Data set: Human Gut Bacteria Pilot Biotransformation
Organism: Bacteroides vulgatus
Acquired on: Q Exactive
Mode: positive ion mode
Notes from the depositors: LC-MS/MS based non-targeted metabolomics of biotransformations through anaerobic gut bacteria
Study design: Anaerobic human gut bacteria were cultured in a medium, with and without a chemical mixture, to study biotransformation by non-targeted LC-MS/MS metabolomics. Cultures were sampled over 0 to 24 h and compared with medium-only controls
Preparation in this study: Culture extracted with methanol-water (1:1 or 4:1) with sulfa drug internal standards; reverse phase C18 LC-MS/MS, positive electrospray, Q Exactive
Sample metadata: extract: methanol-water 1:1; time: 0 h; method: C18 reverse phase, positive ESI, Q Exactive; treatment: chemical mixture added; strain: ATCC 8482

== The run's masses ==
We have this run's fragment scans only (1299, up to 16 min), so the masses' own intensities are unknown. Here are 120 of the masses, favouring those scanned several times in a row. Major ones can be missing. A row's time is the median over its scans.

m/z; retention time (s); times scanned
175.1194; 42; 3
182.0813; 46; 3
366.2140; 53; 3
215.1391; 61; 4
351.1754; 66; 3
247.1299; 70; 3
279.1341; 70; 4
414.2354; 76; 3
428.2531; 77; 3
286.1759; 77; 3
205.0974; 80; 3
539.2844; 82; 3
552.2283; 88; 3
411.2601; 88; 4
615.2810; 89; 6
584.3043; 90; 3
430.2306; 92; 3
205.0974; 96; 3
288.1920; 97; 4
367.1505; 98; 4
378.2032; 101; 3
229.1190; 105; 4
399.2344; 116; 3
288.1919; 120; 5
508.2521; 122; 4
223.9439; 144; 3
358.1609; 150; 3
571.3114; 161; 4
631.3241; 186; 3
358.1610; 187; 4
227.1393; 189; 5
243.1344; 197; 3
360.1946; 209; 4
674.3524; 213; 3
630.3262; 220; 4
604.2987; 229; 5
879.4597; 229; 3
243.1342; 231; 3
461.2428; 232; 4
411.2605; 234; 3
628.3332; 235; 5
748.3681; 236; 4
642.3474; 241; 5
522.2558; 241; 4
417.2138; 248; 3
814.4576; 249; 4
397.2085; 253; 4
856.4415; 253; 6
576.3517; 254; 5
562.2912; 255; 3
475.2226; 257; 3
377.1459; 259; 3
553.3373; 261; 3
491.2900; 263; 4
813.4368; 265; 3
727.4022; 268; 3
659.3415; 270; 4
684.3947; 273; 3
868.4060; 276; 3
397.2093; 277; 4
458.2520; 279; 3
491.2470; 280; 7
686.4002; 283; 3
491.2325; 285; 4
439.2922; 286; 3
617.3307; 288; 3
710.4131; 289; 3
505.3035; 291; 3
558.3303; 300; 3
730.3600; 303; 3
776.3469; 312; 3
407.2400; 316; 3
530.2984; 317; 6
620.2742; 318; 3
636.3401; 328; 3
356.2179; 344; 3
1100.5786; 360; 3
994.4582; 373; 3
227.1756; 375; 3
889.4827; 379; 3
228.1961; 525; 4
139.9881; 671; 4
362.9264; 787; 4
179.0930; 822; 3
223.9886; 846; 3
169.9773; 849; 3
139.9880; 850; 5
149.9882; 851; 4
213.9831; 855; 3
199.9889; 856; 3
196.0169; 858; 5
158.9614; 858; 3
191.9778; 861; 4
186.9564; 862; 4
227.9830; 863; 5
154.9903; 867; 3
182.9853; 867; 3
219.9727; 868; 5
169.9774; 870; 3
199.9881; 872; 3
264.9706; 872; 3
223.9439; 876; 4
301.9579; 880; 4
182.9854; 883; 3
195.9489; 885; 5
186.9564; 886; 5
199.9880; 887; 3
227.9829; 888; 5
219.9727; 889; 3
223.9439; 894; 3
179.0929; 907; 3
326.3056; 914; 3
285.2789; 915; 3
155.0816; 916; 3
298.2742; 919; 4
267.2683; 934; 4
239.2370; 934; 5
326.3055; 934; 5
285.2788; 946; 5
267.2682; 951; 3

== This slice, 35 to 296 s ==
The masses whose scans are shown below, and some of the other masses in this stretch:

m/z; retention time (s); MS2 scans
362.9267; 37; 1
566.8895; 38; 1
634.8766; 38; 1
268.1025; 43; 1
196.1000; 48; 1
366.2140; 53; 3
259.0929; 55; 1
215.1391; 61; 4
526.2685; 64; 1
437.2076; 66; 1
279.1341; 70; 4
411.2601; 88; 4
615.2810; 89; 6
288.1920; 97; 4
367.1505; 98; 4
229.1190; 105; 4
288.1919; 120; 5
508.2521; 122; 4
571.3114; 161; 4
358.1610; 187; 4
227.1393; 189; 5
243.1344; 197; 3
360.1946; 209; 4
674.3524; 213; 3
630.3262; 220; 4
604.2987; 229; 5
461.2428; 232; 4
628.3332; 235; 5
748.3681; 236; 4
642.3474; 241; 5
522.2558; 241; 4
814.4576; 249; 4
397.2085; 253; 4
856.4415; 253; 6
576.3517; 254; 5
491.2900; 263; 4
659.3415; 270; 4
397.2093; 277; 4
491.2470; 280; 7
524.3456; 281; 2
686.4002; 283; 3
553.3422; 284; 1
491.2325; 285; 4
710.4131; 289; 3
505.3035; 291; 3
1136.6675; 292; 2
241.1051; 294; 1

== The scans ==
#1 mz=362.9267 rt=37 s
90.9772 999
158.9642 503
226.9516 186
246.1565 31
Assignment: Reads as salt cluster ion. Estimated probability 0.80.

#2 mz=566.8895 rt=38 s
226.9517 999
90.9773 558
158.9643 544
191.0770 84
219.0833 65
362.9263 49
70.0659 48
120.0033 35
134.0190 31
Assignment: Reads as salt cluster ion. Estimated probability 0.80.

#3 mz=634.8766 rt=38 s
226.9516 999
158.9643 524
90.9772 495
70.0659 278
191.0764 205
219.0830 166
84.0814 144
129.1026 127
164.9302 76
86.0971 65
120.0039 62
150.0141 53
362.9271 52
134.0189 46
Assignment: Small ions: 129.1026 C6H13N2O+, 86.0971 C5H12N+, 84.0814 C5H10N+.

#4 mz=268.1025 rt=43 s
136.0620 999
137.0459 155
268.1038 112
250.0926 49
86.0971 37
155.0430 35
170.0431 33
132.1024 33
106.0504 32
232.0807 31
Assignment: Small ions: 137.0459 C5H5N4O+, 136.0620 C5H6N5+.

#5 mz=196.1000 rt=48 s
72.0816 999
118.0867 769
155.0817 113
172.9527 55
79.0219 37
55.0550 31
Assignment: Small ions: 118.0867 C5H12NO2+.

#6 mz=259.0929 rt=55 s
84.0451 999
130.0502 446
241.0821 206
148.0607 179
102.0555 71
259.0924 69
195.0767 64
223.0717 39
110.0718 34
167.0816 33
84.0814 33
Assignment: [M+H-H2O]+ of C10H16N2O7; a weak lead is Glu-glu, NC(CCC(=O)O)C(=O)NC(CCC(=O)O)C(=O)O or something close to it. Estimated probability 0.54.

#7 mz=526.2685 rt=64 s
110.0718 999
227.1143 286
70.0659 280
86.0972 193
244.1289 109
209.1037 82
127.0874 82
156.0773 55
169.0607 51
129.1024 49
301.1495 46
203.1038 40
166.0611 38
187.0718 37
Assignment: Small ions: 169.0607 C7H9N2O3+, 156.0773 C6H10N3O2+, 127.0874 C6H11N2O+, 110.0718 C5H8N3+.

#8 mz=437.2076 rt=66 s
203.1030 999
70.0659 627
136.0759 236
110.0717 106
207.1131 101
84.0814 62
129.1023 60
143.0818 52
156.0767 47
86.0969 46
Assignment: Small ions: 143.0818 C6H11N2O2+, 136.0759 C8H10NO+, 129.1023 C6H13N2O+, 110.0717 C5H8N3+, 84.0814 C5H10N+.

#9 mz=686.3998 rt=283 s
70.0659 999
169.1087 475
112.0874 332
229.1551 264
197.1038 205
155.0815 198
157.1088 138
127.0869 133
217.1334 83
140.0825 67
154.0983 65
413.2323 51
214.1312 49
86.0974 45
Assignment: [M+H]+ of C33H51N9O7; a weak lead is CCC(C)C(NC(=O)C1CCCN1C(=O)C(Cc1ccccc1)NC(=O)C1CCCN1C(=O)CNC(=O)C(N)CCCNC(=N)N)C(=O)O or something close to it. Estimated probability 0.60.

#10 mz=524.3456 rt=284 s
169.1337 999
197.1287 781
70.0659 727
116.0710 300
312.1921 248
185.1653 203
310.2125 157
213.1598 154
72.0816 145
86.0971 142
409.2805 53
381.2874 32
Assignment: [M+H]+ of C26H45N5O6; a weak lead is CC(C)CC(NC(=O)C(N)C(C)C)C(=O)N1CCCC1C(=O)NC(C(=O)N1CCCC1C(=O)O)C(C)C or something close to it. Estimated probability 0.61. Class: Polypeptides.

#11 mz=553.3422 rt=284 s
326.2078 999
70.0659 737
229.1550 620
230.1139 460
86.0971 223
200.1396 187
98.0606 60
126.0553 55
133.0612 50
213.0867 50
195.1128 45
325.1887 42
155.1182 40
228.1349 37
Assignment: Small ions: 126.0553 C6H8NO2+, 98.0606 C5H8NO+, 86.0971 C5H12N+.

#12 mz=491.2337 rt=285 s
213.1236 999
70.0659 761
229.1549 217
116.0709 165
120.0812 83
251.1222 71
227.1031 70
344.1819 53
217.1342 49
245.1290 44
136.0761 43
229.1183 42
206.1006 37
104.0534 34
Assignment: Ion C24H35N4O5S+, likely [M+H]+ of C24H34N4O5S; structure open. Estimated probability 0.92. Class: Polypeptides. A better scan would help confirm this.
Ranked candidates for C24H34N4O5S [M+H]+:
- CSCCC(N)C(=O)NC(Cc1ccccc1)C(=O)N1CCCC1C(=O)N1CCCC1C(=O)O (in silico) 19%
- not listed 81%

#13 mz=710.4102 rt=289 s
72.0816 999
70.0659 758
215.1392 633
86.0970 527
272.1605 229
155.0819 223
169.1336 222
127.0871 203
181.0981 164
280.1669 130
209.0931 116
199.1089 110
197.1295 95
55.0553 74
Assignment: Likely CC(C)CC(NC(=O)C(NC(=O)C1CCCN1C(=O)C(N)CCC(=O)O)C(C)C)C(=O)NCC(=O)N1CCCC1C(=O)NC(C(=O)O)C(C)C or a close isomer (C33H55N7O10, [M+H]+). Estimated probability 0.74.

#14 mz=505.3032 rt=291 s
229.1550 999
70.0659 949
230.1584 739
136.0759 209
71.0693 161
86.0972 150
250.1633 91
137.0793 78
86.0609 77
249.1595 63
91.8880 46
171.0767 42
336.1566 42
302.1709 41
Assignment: [M+H]+ of C26H40N4O6; a weak lead is CCC(C)C(NC(=O)C1CCCN1C(=O)C(NC(=O)C(N)Cc1ccc(O)cc1)C(C)CC)C(=O)O or something close to it. Estimated probability 0.53.

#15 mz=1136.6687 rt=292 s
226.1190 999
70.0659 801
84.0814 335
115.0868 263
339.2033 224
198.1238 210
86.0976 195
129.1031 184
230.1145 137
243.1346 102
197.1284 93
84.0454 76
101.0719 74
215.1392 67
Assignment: Small ions: 129.1031 C6H13N2O+, 115.0868 C5H11N2O+, 84.0814 C5H10N+, 70.0659 C4H8N+.

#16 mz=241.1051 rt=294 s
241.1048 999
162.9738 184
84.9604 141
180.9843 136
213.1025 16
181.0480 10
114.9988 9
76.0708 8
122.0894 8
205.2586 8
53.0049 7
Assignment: Reads as inorganic or metal-containing ion. Estimated probability 0.80.

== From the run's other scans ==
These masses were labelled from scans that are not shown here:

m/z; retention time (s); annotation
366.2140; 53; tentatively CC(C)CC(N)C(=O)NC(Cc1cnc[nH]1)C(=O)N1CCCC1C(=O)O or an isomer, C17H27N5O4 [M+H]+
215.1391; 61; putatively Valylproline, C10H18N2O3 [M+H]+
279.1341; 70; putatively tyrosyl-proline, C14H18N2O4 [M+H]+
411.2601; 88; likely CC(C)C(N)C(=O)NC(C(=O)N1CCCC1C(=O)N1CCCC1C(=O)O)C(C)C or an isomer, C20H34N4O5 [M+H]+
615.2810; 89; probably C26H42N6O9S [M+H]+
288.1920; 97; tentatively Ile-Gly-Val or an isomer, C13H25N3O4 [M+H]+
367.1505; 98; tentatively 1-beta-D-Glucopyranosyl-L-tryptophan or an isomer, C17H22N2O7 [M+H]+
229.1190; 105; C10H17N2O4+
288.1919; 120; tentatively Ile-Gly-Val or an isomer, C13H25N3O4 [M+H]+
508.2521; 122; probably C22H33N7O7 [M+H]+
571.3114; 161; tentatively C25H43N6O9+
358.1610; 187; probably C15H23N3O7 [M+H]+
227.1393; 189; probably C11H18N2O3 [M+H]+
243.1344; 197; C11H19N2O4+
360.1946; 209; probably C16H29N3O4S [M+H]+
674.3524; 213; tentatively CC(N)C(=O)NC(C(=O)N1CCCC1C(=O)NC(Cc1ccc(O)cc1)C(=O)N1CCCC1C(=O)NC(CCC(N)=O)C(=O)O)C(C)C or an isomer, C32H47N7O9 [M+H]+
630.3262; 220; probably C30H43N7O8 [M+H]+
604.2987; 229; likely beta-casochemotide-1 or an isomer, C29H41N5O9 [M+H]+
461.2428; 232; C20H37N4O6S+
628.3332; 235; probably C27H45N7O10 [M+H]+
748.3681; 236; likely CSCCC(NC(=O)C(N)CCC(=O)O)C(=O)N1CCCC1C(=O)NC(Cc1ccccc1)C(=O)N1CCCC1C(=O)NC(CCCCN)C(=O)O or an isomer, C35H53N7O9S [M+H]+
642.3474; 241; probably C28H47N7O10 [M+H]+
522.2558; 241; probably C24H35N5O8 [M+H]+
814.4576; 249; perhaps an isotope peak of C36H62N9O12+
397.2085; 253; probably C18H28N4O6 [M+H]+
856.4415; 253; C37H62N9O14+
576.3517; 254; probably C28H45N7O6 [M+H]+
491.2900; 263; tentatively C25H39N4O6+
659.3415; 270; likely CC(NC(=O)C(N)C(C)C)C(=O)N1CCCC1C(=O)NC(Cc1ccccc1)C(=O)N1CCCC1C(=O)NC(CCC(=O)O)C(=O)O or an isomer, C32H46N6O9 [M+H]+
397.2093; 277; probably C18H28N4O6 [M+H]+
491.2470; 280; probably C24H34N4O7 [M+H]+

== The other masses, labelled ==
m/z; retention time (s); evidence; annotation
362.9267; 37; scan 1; probably a salt cluster ion
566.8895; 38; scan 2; probably a salt cluster ion
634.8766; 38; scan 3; unlabelled
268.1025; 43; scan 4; unlabelled
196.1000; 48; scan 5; unlabelled
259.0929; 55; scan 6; tentatively Glu-glu or an isomer, C10H16N2O7 [M+H-H2O]+
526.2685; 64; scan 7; unlabelled
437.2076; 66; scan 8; unlabelled
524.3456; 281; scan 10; tentatively CC(C)CC(NC(=O)C(N)C(C)C)C(=O)N1CCCC1C(=O)NC(C(=O)N1CCCC1C(=O)O)C(C)C or an isomer, C26H45N5O6 [M+H]+
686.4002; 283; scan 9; tentatively CCC(C)C(NC(=O)C1CCCN1C(=O)C(Cc1ccccc1)NC(=O)C1CCCN1C(=O)CNC(=O)C(N)CCCNC(=N)N)C(=O)O or an isomer, C33H51N9O7 [M+H]+
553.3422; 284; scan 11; unlabelled
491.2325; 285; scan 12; probably C24H34N4O5S [M+H]+
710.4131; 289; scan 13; likely CC(C)CC(NC(=O)C(NC(=O)C1CCCN1C(=O)C(N)CCC(=O)O)C(C)C)C(=O)NCC(=O)N1CCCC1C(=O)NC(C(=O)O)C(C)C or an isomer, C33H55N7O10 [M+H]+
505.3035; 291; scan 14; tentatively CCC(C)C(NC(=O)C1CCCN1C(=O)C(NC(=O)C(N)Cc1ccc(O)cc1)C(C)CC)C(=O)O or an isomer, C26H40N4O6 [M+H]+
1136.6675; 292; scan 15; unlabelled
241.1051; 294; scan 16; probably an inorganic or metal-containing ion